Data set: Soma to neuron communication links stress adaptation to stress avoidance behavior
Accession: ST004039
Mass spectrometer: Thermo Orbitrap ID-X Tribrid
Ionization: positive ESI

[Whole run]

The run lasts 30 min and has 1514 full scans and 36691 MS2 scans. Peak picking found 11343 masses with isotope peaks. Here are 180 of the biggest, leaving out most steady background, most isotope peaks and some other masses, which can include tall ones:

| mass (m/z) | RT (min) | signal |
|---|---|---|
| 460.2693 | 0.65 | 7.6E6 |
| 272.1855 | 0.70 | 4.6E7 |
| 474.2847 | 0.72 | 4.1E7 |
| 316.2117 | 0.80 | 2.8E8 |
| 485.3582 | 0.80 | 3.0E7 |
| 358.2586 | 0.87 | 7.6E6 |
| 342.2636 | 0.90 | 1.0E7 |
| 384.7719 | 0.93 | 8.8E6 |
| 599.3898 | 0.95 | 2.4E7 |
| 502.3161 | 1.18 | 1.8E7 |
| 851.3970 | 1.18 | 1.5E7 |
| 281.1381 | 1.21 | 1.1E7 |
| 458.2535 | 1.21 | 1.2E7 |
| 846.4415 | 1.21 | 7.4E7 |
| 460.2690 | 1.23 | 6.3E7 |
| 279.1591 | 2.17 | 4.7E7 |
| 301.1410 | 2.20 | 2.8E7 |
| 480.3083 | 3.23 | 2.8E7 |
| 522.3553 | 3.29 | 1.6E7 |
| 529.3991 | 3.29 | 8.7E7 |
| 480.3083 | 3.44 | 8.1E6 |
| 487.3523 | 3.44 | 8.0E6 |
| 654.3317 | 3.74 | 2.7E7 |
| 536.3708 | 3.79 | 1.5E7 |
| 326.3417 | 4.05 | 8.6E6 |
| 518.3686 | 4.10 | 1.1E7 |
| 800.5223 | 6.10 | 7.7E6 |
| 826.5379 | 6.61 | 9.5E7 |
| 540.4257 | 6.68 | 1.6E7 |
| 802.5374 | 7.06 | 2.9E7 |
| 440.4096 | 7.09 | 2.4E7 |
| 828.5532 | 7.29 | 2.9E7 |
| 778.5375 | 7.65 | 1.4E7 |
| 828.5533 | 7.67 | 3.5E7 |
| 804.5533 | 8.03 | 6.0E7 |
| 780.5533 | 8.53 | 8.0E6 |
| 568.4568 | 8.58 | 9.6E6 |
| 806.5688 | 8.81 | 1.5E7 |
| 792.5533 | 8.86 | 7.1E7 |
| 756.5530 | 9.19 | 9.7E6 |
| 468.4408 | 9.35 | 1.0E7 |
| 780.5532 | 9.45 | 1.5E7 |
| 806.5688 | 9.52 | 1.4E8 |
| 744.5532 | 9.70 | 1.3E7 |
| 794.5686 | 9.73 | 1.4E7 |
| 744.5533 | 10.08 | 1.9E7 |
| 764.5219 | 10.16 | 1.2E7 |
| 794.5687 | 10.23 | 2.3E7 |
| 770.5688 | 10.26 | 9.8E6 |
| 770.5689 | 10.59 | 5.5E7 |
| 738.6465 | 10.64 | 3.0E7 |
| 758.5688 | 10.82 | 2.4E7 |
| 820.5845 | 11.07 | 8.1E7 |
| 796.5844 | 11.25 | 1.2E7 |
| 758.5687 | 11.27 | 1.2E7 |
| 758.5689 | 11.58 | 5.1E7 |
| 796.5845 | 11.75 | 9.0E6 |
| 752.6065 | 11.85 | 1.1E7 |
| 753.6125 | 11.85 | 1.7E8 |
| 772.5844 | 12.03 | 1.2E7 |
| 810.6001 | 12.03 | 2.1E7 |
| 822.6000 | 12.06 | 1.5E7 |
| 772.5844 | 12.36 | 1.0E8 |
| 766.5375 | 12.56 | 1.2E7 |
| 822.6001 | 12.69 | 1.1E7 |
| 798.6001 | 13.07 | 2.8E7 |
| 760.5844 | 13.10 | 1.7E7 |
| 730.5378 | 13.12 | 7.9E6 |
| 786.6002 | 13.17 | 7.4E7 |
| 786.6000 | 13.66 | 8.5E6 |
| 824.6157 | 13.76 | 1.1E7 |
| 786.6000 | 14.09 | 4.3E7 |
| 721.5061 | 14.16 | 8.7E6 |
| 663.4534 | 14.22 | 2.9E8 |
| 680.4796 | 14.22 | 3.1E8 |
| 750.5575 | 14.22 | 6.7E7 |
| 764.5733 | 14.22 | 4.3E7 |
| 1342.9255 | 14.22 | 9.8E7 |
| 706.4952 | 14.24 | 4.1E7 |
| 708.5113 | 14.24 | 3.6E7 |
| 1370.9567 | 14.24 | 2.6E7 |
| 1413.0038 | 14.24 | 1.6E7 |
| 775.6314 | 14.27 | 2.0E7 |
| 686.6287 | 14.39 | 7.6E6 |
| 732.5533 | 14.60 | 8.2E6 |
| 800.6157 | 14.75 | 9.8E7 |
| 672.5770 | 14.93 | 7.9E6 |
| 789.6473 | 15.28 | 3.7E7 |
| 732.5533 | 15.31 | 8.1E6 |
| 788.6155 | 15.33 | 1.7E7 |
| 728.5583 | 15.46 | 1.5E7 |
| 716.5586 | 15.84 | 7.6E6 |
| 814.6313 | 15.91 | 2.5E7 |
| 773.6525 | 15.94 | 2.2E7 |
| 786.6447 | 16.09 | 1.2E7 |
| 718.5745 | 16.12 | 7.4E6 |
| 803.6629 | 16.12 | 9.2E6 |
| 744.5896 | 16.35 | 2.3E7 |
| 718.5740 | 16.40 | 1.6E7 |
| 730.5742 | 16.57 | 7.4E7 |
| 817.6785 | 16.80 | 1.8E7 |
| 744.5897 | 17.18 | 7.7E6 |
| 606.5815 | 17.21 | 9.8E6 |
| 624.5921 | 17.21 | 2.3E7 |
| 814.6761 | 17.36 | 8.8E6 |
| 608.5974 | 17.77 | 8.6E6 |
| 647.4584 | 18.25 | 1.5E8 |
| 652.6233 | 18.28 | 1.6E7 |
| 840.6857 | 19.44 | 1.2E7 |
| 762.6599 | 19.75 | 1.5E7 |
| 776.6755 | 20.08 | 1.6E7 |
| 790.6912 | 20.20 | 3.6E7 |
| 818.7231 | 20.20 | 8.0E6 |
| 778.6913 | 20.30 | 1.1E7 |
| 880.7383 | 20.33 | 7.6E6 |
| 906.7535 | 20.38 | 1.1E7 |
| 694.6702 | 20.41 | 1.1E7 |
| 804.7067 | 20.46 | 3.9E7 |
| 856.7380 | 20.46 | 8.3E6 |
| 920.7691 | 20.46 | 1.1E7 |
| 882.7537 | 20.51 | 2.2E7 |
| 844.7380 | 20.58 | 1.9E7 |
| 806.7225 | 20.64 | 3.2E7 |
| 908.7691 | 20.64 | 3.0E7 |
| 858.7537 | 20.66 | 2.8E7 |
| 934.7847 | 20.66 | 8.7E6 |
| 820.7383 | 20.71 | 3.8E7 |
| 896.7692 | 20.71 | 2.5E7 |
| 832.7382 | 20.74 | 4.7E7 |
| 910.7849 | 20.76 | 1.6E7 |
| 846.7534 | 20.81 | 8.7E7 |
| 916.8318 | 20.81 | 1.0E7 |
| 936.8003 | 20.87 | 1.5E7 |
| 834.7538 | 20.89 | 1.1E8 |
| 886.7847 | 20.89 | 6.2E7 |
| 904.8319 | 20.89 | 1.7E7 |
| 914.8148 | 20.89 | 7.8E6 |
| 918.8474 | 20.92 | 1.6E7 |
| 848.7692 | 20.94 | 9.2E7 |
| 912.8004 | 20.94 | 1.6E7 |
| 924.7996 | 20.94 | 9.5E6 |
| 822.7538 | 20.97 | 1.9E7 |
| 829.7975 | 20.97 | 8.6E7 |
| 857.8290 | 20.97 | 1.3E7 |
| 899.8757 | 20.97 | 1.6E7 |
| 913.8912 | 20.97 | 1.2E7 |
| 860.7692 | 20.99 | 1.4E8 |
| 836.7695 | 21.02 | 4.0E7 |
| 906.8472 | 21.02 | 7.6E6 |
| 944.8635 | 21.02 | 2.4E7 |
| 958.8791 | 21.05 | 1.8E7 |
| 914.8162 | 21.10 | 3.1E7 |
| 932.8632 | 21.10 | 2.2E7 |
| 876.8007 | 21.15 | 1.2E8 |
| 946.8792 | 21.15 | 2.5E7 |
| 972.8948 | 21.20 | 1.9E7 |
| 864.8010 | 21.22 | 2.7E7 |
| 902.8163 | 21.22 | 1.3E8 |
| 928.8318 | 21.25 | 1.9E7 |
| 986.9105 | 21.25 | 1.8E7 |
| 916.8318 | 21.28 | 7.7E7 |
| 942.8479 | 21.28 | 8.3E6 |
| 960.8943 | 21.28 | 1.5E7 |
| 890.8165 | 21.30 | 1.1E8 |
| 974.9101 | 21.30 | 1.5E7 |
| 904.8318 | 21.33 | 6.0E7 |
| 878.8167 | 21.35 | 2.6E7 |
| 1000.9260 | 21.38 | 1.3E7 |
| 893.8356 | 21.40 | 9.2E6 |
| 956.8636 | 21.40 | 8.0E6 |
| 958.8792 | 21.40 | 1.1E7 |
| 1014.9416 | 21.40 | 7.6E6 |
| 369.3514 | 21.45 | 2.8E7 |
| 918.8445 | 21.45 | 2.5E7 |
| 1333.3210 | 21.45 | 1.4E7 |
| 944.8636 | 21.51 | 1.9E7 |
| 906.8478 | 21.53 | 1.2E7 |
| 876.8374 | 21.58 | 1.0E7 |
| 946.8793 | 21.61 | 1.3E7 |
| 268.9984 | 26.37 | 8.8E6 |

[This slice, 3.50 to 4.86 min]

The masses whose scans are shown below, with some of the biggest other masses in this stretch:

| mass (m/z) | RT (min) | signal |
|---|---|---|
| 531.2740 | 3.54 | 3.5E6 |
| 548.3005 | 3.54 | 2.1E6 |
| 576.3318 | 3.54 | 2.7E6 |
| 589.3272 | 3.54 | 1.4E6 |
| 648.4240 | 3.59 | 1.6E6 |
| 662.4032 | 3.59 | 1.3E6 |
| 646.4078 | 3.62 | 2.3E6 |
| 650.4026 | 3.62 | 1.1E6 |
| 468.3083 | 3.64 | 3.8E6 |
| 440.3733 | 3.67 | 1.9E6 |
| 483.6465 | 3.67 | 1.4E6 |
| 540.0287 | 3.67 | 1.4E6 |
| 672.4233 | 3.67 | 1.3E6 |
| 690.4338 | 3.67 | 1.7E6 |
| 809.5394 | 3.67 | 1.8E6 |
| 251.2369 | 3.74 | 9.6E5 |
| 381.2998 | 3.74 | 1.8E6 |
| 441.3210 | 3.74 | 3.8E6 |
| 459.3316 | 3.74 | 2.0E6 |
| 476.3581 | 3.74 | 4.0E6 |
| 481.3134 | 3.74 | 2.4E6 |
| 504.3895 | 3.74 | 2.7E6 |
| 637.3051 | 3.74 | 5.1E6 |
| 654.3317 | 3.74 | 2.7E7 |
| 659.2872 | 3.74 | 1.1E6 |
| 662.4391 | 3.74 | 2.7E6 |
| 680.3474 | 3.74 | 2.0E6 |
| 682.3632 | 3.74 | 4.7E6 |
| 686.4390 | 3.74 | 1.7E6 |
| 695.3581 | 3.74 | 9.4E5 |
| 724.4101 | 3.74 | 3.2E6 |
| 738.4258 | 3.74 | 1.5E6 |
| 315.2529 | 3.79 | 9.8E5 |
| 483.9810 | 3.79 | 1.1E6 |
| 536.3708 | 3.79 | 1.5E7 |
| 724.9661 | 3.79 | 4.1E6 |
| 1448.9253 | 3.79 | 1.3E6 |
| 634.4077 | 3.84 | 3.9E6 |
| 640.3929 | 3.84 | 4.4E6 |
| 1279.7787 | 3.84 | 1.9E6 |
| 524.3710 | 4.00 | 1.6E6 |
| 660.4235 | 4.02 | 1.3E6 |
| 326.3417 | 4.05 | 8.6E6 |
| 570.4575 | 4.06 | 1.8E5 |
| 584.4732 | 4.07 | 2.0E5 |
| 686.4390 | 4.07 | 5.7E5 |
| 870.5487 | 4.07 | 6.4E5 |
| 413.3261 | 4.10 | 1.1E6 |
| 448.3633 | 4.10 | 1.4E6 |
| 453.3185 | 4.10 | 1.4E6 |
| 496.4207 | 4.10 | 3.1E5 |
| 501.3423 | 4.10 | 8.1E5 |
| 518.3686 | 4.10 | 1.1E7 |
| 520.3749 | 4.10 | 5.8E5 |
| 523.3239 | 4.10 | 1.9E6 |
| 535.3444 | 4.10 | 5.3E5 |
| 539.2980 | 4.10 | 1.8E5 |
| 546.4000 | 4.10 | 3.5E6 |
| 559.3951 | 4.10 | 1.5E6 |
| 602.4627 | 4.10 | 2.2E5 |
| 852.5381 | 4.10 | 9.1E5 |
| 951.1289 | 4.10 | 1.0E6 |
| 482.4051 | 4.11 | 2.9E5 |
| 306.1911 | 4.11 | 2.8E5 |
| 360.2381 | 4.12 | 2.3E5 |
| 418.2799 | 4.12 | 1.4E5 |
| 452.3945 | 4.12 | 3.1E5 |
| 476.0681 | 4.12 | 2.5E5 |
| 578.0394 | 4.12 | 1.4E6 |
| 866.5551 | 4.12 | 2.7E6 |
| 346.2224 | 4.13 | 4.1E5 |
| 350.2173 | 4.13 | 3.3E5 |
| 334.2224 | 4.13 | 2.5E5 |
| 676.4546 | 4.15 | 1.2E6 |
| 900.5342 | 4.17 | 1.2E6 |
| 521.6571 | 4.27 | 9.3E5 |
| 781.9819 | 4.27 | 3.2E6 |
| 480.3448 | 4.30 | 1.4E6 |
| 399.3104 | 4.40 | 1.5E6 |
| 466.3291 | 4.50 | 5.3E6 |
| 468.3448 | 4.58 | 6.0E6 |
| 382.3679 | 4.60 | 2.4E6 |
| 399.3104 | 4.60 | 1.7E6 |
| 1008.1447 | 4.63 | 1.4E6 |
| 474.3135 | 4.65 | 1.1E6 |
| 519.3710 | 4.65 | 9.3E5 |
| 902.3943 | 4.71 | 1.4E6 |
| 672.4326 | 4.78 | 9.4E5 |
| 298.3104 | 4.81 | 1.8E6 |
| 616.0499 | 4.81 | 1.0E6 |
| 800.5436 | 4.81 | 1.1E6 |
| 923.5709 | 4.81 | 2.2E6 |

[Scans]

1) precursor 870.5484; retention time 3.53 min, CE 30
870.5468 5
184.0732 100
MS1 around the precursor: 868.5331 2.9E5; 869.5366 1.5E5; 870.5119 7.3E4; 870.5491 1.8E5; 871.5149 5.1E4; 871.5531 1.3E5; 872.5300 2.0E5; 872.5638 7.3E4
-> Best ion formula, uncertain: C46H81NO12P+.
Chance of each structure: 15% CCCCCC(O)C=CC1C(=O)CC(O)C1CCCCCCC(=O)OC(COC(=O)CCCCCCCCc1oc(CCC)c(C)c1C)COP(=O)(O)OCC[N+](C)(C)C as [M+H]+; 8% CCCCCC(O)C=CC1C(=O)CC(O)C1CCCCCCC(=O)OCC(COP(=O)(O)OCC[N+](C)(C)C)OC(=O)CCCCCCCCc1oc(CCC)c(C)c1C as [M+H]+; 3% CCC=CCC(C=CC1C2CC(OO2)C1CC=CCCCC(=O)OC(COC(=O)CCCCCCCC=CCCCCCCCC)COP(=O)([O-])OCC[N+](C)(C)C)OO as [M+H]+; 74% other

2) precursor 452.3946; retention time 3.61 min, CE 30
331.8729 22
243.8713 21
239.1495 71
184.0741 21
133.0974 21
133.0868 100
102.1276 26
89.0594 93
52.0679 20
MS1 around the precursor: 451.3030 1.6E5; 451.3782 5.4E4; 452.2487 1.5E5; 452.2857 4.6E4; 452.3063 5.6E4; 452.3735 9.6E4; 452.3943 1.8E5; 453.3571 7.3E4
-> Best ion formula, uncertain: C24H54NO6+. A better scan would help confirm this. The spectrum may be mixed.

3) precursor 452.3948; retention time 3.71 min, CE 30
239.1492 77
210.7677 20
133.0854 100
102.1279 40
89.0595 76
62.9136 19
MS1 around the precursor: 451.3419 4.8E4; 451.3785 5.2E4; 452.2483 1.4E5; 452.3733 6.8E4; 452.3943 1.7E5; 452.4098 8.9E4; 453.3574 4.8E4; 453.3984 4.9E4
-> Ion formula C24H54NO6+; adduct and structure open.

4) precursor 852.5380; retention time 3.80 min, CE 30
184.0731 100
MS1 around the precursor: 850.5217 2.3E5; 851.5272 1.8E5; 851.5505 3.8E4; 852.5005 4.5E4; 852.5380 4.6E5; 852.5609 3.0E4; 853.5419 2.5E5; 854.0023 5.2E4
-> Best ion formula, uncertain: C46H79NO11P+. Likely class: Glycerophospholipids.

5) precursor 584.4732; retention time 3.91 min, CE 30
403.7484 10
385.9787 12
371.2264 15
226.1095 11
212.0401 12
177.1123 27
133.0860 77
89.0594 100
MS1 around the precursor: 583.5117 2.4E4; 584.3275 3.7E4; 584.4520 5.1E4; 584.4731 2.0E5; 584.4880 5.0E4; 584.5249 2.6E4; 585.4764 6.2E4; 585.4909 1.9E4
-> [M+NH4]+ of C30H62O9; a weak lead is CCCCCCCCCCCCCCOCCOCCOCCOCCOCCOCCOCCOCCO or something close to it.

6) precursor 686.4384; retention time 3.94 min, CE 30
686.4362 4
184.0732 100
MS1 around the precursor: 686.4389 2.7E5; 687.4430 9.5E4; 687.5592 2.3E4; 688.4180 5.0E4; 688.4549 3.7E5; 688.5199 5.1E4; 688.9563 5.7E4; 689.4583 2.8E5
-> Ion formula C34H66NNaO9P+; adduct and structure open. Another ion of the same compound would help confirm this.

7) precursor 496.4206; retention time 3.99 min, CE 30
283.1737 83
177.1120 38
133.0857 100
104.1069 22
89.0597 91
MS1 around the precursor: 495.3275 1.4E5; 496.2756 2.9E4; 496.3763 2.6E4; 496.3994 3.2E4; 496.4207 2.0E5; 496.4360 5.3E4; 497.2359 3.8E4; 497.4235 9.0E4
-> Ion formula C26H58NO7+; adduct and structure open.

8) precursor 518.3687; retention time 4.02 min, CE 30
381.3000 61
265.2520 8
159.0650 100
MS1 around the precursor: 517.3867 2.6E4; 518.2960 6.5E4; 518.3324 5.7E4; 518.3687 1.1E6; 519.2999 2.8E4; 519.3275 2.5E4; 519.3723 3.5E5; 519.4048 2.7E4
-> Ion formula C27H52NO8+; adduct and structure open.

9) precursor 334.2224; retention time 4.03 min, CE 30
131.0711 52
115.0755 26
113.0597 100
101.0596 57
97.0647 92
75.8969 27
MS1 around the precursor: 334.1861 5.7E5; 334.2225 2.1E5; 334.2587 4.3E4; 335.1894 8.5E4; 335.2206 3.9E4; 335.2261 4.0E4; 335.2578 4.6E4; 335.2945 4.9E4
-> Ion formula C16H32NO6+; adduct and structure open.

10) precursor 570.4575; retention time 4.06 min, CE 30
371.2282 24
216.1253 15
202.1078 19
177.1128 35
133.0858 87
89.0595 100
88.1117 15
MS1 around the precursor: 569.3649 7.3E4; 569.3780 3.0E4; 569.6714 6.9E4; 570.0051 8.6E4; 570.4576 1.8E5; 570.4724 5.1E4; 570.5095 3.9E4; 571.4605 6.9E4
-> Ion C29H64NO9+, likely [M+NH4]+ of C29H60O9; structure open.
Chance of each structure for C29H60O9 [M+NH4]+: 26% CCCCCCCCCCCC(C)OCCOCCOCCOCCOCCOCCOCCOCCO; 14% CCCCCCCCCCCCCOCCOCCOCCOCCOCCOCCOCCOCCO; 4% CCCCCCCCCCC(CC)OCCOCCOCCOCCOCCOCCOCCOCCO (in silico); 3% CCCCCCC(CCCCCC)OCCOCCOCCOCCOCCOCCOCCOCCO (in silico); 53% other

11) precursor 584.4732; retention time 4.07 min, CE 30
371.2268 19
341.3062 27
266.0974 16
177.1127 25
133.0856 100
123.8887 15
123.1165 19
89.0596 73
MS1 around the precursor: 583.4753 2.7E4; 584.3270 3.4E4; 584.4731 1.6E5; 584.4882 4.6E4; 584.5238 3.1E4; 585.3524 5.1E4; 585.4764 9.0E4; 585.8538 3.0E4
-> [M+NH4]+ of C30H62O9; a weak lead is CCCCCCCCCCCCCCOCCOCCOCCOCCOCCOCCOCCOCCO or something close to it. Likely class: Organooxygen compounds.

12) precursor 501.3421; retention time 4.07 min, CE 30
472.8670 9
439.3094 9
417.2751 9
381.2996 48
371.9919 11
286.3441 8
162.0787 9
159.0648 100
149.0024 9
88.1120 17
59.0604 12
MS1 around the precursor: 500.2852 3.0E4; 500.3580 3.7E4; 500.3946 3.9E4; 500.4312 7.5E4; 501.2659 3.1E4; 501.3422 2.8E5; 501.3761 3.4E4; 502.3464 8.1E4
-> Elutes with scan 8, and the two masses fit one molecule, C27H48O8, as [M+NH4]+ there and [M+H]+ here. That would make the ion C27H49O8+.
Chance of each structure for C27H48O8 [M+H]+: 17% 2,3-diacetyloxypropyl 12-acetyloxyoctadecanoate, CCCCCCC(CCCCCCCCCCC(=O)OCC(COC(C)=O)OC(C)=O)OC(C)=O; 3% CCCCCCCC(CCCCCCCCCC(=O)OCC(COC(C)=O)OC(C)=O)OC(C)=O; 80% other

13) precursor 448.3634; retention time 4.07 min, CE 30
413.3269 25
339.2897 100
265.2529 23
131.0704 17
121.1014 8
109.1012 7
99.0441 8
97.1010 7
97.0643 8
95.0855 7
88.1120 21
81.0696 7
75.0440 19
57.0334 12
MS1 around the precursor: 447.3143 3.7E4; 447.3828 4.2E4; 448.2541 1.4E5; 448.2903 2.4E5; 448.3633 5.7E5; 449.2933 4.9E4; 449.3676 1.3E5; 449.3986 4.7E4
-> Ion formula C24H50NO6+; adduct and structure open.

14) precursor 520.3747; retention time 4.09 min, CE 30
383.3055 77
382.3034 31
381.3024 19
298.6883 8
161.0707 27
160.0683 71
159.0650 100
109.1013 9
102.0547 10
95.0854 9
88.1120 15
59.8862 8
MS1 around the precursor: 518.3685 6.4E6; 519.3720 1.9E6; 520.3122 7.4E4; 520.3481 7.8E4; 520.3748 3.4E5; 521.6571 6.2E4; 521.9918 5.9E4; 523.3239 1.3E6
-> By mass alone: 159.0650 C7H11O4+, 109.1013 C8H13+, 102.0547 C4H8NO2+, 95.0854 C7H11+, 88.1120 C5H14N+.

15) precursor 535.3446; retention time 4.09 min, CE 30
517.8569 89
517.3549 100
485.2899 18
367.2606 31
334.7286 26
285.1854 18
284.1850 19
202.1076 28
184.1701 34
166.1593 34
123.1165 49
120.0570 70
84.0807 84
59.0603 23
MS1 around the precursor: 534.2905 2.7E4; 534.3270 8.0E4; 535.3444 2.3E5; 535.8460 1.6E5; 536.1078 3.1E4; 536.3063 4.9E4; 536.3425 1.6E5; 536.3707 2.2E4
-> By mass alone: 123.1165 C9H15+, 84.0807 C5H10N+, 59.0603 C2H7N2+. Often a marker: 84.0807 (lysine or pipecolate immonium); isomers are possible.

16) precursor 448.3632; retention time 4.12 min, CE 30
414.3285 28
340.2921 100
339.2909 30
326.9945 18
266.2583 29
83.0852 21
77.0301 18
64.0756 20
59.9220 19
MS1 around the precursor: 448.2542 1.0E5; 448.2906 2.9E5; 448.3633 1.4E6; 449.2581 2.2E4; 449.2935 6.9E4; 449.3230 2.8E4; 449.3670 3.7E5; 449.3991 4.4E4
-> Ion formula C24H50NO6+; adduct and structure open. A better scan would help confirm this. Some main peaks are unassigned, so the spectrum may be mixed.

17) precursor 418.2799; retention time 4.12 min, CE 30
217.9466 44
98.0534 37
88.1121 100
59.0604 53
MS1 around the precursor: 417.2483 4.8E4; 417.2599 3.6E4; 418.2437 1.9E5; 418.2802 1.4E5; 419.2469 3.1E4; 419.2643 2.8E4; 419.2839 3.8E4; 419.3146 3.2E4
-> Ion formula C21H40NO7+; adduct and structure open. A better scan would help confirm this. Some main peaks are unassigned, so the spectrum may be mixed. The spectrum may be mixed.

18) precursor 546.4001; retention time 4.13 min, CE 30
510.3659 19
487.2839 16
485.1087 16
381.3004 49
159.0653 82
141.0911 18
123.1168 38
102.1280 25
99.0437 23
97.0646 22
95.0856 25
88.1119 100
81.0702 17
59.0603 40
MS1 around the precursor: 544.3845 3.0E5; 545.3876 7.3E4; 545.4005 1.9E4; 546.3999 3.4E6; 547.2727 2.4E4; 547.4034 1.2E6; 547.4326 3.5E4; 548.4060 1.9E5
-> Best ion formula, uncertain: C29H56NO8+. The call may need more than this one scan.

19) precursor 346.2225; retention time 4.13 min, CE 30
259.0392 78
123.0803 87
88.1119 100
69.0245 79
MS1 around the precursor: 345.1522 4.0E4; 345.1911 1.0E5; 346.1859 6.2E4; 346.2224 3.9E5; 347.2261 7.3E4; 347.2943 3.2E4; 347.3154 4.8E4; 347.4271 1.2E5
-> Best ion formula, uncertain: C17H32NO6+. A better scan would help confirm this.

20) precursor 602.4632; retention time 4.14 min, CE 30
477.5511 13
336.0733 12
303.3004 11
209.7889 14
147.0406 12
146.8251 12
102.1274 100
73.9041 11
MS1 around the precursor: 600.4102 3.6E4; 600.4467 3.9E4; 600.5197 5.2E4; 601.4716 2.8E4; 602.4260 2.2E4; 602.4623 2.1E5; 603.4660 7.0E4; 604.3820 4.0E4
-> By mass alone: 102.1274 C6H16N+. Ranked ion formulas (unconfirmed): C33H64NO8+ 0.10.

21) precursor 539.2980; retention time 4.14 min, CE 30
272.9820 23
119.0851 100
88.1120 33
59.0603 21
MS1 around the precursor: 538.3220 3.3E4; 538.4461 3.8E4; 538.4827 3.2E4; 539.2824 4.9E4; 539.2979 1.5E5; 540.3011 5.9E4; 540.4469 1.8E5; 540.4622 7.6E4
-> Elutes with scan 8, and the two masses fit one molecule, C27H48O8, as [M+NH4]+ there and [M+K]+ here. [M+K]+ of C27H48O8; a weak lead is 2,3-diacetyloxypropyl 9-acetyloxyoctadecanoate, CCCCCCCCCC(CCCCCCCC(=O)OCC(COC(C)=O)OC(C)=O)OC(C)=O or something close to it. Another ion of the same compound would help confirm this.

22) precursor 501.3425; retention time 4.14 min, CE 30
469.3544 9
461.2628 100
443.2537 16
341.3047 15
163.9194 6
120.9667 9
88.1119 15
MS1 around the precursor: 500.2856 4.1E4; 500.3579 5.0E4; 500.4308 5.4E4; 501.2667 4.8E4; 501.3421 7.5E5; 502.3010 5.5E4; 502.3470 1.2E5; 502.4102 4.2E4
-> Comes out with scan 21, and the two masses fit one molecule, C27H48O8, as [M+K]+ there and [M+H]+ here. So this ion is probably C27H49O8+.

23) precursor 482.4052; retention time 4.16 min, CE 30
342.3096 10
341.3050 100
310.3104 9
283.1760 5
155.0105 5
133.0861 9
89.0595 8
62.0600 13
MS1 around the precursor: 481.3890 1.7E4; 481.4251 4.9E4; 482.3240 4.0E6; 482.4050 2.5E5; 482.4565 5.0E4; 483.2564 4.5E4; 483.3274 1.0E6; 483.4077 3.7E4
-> Ion formula C25H56NO7+; adduct and structure open. A better scan would help confirm this. Some main peaks are unassigned, so the spectrum may be mixed. The spectrum may be mixed.

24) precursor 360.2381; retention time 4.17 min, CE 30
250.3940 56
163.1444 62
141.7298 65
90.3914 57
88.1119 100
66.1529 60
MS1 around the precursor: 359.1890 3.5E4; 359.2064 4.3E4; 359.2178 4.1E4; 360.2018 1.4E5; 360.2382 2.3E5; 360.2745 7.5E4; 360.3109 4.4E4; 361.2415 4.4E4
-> Best ion formula, uncertain: C18H34NO6+. A better scan would help confirm this. Some main peaks are unassigned, so the spectrum may be mixed. The spectrum may be mixed.

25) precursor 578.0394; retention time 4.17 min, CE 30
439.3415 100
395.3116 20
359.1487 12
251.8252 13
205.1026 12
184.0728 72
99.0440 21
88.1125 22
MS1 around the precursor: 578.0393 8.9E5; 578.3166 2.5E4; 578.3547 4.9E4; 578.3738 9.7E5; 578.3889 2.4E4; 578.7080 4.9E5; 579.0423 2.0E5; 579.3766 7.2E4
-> Likely multiply charged ion. Another ion of the same compound would help confirm this. The spectrum may be mixed.

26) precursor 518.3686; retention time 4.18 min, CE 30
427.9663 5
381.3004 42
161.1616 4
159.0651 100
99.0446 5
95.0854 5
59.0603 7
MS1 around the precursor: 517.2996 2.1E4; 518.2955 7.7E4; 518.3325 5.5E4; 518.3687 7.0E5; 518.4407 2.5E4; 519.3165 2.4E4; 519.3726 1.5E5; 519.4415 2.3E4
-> Elutes with scan 21, and together they fit one molecule, C27H48O8, as [M+K]+ there and [M+NH4]+ here. So this ion is probably C27H52NO8+.
Chance of each structure for C27H48O8 [M+NH4]+: 45% 2,3-diacetyloxypropyl 12-acetyloxyoctadecanoate, CCCCCCC(CCCCCCCCCCC(=O)OCC(COC(C)=O)OC(C)=O)OC(C)=O; 7% 1,3-diacetyloxypropan-2-yl 12-acetyloxyoctadecanoate, CCCCCCC(CCCCCCCCCCC(=O)OC(COC(C)=O)COC(C)=O)OC(C)=O; 6% CCCCCCCC(CCCCCCCCCC(=O)OCC(COC(C)=O)OC(C)=O)OC(C)=O; 4% 2,3-diacetyloxypropyl 9-acetyloxyoctadecanoate, CCCCCCCCCC(CCCCCCCC(=O)OCC(COC(C)=O)OC(C)=O)OC(C)=O; 3% 1,3-diacetyloxypropan-2-yl 10-acetyloxyoctadecanoate, CCCCCCCCC(CCCCCCCCC(=O)OC(COC(C)=O)COC(C)=O)OC(C)=O; 35% other

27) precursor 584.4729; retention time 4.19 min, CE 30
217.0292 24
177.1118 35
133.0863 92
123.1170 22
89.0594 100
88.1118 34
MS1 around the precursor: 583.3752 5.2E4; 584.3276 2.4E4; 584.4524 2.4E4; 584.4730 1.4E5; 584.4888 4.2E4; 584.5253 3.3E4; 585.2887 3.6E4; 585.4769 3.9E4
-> Ion formula C30H66NO9+; adduct and structure open. Likely class: Organooxygen compounds.

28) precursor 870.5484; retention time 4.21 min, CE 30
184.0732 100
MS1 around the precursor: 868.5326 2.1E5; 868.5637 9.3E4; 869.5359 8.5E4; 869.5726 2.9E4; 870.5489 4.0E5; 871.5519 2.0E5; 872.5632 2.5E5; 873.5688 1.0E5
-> Best ion formula, uncertain: C46H81NO12P+.
Chance of each structure for C46H81NO12P [M+H]+: 6% CCCCCC(O)C=CC1C(=O)CC(O)C1CCCCCCC(=O)OCC(COP(=O)(O)OCC[N+](C)(C)C)OC(=O)CCCCCCCCc1oc(CCC)c(C)c1C; 6% CCCCCC(O)C=CC1C(=O)CC(O)C1CCCCCCC(=O)OC(COC(=O)CCCCCCCCc1oc(CCC)c(C)c1C)COP(=O)(O)OCC[N+](C)(C)C; 88% other

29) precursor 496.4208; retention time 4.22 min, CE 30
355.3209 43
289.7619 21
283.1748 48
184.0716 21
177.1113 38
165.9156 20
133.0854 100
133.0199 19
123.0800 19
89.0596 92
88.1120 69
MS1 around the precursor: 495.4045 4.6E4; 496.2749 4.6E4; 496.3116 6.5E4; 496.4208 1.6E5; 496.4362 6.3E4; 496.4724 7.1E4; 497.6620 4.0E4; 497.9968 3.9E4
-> Best ion formula, uncertain: C26H58NO7+. The spectrum may be mixed.

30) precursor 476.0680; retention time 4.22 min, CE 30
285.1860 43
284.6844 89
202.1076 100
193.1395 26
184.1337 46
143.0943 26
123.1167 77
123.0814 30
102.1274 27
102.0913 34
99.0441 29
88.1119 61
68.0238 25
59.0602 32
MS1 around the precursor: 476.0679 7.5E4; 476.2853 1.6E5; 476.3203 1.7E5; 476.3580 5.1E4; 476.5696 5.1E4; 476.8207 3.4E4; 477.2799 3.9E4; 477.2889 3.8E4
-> By mass alone: 123.1167 C9H15+, 102.0913 C5H12NO+, 99.0441 C5H7O2+, 88.1119 C5H14N+, 59.0602 C2H7N2+. The spectrum may be mixed.

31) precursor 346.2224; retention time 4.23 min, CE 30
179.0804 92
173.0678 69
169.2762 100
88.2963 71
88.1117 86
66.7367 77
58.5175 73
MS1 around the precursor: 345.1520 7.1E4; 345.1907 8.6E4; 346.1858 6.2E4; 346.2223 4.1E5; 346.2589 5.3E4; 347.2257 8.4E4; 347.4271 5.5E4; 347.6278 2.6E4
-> Best ion formula, uncertain: C17H32NO6+. A better scan would help confirm this. Some main peaks are unassigned, so the spectrum may be mixed.

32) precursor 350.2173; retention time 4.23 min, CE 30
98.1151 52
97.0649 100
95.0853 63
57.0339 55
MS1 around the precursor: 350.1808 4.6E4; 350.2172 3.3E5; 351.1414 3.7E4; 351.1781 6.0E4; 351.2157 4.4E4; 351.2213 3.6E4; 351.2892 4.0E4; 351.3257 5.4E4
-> Best ion formula, uncertain: C16H32NO7+.
Chance of each structure for C16H28O7 [M+NH4]+: 26% C=CC(C)(CCC=C(C)CO)OC1OC(CO)C(O)C(O)C1O; 74% other

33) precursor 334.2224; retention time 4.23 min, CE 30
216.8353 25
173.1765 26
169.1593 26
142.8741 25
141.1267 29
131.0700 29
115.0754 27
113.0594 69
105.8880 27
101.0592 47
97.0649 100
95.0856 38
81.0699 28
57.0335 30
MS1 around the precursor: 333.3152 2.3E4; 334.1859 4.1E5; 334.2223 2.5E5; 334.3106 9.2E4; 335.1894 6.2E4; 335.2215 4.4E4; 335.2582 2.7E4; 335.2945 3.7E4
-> Ion formula C16H32NO6+; adduct and structure open. A better scan would help confirm this. The spectrum may be mixed.

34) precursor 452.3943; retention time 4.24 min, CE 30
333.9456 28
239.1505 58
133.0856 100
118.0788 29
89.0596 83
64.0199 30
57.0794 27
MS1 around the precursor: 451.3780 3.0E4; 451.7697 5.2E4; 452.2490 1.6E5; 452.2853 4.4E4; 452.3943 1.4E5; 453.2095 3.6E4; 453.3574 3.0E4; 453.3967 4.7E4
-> Ion C24H54NO6+, likely [M+NH4]+ of C24H50O6; structure open.

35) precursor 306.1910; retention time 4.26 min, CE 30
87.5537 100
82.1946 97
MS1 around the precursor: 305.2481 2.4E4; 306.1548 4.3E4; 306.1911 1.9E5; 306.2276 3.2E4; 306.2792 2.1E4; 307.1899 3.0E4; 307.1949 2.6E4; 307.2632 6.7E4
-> Best ion formula, uncertain: C14H28NO6+. A better scan would help confirm this. Some main peaks are unassigned, so the spectrum may be mixed.

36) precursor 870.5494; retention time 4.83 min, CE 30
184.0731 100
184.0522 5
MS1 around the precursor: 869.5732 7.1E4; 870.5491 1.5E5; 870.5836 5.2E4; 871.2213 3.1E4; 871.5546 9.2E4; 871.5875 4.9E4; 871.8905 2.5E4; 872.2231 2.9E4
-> Best ion formula, uncertain: C46H81NO12P+. A better scan would help confirm this.

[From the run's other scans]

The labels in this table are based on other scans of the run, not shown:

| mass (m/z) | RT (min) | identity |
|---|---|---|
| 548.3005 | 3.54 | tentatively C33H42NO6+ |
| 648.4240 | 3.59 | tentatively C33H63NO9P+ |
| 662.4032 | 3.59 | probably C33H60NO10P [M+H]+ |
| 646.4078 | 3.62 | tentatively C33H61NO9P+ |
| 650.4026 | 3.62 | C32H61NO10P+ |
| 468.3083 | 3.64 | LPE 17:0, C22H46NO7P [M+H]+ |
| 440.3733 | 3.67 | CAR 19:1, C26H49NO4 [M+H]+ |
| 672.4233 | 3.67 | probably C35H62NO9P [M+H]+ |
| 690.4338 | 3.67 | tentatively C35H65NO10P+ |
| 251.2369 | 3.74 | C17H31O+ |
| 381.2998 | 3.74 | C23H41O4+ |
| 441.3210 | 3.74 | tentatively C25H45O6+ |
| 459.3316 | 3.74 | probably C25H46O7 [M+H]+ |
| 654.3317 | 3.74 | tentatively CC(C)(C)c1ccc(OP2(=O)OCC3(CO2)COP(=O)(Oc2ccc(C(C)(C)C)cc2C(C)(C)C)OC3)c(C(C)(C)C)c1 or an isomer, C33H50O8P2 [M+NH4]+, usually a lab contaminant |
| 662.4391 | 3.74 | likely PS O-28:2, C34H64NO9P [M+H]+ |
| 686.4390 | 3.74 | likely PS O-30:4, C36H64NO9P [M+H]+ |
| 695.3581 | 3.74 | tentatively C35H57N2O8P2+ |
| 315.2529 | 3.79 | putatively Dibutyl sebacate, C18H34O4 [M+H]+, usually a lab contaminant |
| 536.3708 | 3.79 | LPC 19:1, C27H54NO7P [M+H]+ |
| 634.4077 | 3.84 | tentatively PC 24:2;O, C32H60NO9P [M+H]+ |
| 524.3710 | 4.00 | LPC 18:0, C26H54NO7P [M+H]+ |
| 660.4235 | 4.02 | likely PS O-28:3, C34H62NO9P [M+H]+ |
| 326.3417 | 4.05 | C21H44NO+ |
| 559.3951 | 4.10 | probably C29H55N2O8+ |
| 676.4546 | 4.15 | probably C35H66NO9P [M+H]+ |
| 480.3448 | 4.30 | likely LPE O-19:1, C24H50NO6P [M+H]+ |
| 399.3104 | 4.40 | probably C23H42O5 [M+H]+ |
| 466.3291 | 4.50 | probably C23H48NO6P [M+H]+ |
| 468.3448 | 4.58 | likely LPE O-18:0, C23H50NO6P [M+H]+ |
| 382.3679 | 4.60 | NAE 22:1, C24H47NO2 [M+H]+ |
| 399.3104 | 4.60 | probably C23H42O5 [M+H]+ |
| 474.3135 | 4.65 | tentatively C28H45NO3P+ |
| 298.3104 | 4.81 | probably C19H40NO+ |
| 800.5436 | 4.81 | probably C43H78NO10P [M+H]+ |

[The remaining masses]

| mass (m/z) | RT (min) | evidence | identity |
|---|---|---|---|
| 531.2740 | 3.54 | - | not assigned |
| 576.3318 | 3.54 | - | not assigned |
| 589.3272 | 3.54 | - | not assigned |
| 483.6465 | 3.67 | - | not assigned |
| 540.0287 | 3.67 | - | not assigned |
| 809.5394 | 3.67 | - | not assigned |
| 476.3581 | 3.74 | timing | probably [M+NH4]+ of the molecule that gives 459.3316 (C25H46O7) |
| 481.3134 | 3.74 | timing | probably [M+Na]+ of the molecule that gives 459.3316 (C25H46O7) |
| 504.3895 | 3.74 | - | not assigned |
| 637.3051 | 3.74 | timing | probably [M+H]+ of the molecule that gives 654.3317 (C33H50O8P2), usually a lab contaminant |
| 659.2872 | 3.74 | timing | probably [M+Na]+ of the molecule that gives 654.3317 (C33H50O8P2), usually a lab contaminant |
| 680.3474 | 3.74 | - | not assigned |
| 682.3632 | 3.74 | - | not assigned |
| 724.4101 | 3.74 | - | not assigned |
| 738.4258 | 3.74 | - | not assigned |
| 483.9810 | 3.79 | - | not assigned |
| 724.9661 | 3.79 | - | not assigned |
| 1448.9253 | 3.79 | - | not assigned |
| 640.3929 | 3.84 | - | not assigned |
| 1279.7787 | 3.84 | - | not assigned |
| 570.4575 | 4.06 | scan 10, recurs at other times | probably C29H60O9 [M+NH4]+ (perhaps background, or a peak's tail) |
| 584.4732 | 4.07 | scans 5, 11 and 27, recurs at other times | tentatively CCCCCCCCCCCCCCOCCOCCOCCOCCOCCOCCOCCOCCO or an isomer, C30H62O9 [M+NH4]+, usually a lab contaminant (perhaps background, or a peak's tail) |
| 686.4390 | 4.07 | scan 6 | probably C34H66NNaO9P+ |
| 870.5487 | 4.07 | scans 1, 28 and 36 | tentatively C46H81NO12P+ |
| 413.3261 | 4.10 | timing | probably [M+H-H2O]+ of the molecule that gives 448.3633 (C24H46O6) |
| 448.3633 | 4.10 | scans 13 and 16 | C24H50NO6+, which with 453.3185 and 413.3261 fits [M+NH4]+ of C24H46O6 |
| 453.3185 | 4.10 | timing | probably [M+Na]+ of the molecule that gives 448.3633 (C24H46O6) |
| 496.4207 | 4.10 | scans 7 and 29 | C26H58NO7+ |
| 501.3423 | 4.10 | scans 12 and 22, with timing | probably [M+H]+ of the molecule that gives 539.2980 (C27H48O8) |
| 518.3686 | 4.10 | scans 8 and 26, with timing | probably [M+NH4]+ of the molecule that gives 539.2980 (C27H48O8) |
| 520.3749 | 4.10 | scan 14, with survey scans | probably an isotope peak of 518.3686 |
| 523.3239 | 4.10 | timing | probably [M+Na]+ of the molecule that gives 539.2980 (C27H48O8) |
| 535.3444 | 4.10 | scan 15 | not assigned |
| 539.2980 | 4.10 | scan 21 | tentatively 2,3-diacetyloxypropyl 9-acetyloxyoctadecanoate or an isomer, C27H48O8 [M+K]+ |
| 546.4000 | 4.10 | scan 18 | tentatively C29H56NO8+ |
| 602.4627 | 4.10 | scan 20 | not assigned |
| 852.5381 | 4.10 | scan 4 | tentatively C46H79NO11P+ |
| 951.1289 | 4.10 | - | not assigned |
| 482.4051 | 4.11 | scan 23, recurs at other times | probably C25H56NO7+ (the spectrum may be mixed) (perhaps background, or a peak's tail) |
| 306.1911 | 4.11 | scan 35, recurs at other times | tentatively C14H28NO6+ (the spectrum may be mixed) (perhaps background, or a peak's tail) |
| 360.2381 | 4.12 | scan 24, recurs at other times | tentatively C18H34NO6+ (the spectrum may be mixed) (perhaps background, or a peak's tail) |
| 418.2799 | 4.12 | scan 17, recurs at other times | probably C21H40NO7+ (the spectrum may be mixed) (perhaps background, or a peak's tail) |
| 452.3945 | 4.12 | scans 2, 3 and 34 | probably C24H50O6 [M+NH4]+ |
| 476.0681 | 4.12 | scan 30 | not assigned |
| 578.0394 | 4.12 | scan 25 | probably a multiply charged ion |
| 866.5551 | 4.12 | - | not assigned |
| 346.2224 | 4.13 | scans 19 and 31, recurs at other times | tentatively C17H32NO6+ (perhaps background, or a peak's tail) |
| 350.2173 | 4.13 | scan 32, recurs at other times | tentatively C16H32NO7+ (perhaps background, or a peak's tail) |
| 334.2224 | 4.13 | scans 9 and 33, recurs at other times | C16H32NO6+ (perhaps background, or a peak's tail) |
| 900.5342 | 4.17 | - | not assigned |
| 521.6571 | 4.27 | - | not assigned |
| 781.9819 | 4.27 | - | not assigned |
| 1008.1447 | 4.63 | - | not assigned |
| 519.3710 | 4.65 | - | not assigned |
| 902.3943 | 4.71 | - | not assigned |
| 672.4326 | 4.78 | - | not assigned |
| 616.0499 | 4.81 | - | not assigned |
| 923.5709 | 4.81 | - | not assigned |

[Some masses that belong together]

- At 3.74 min, 3 masses probably come from one molecule, tentatively CC(C)(C)c1ccc(OP2(=O)OCC3(CO2)COP(=O)(Oc2ccc(C(C)(C)C)cc2C(C)(C)C)OC3)c(C(C)(C)C)c1 or an isomer (C33H50O8P2), usually a lab contaminant: 654.3317 [M+NH4]+, 637.3051 [M+H]+ and 659.2872 [M+Na]+.
- At 3.74 min, 3 masses probably come from one molecule, C25H46O7: 459.3316 [M+H]+, 481.3134 [M+Na]+ and 476.3581 [M+NH4]+.
- At 4.10 min, 4 masses probably come from one molecule, tentatively 2,3-diacetyloxypropyl 9-acetyloxyoctadecanoate or an isomer (C27H48O8): 539.2980 [M+K]+, 501.3423 [M+H]+, 523.3239 [M+Na]+ and 518.3686 [M+NH4]+.
- At 4.10 min, 3 masses probably come from one molecule, C24H46O6: 448.3633 [M+NH4]+, 453.3185 [M+Na]+ and 413.3261 [M+H-H2O]+.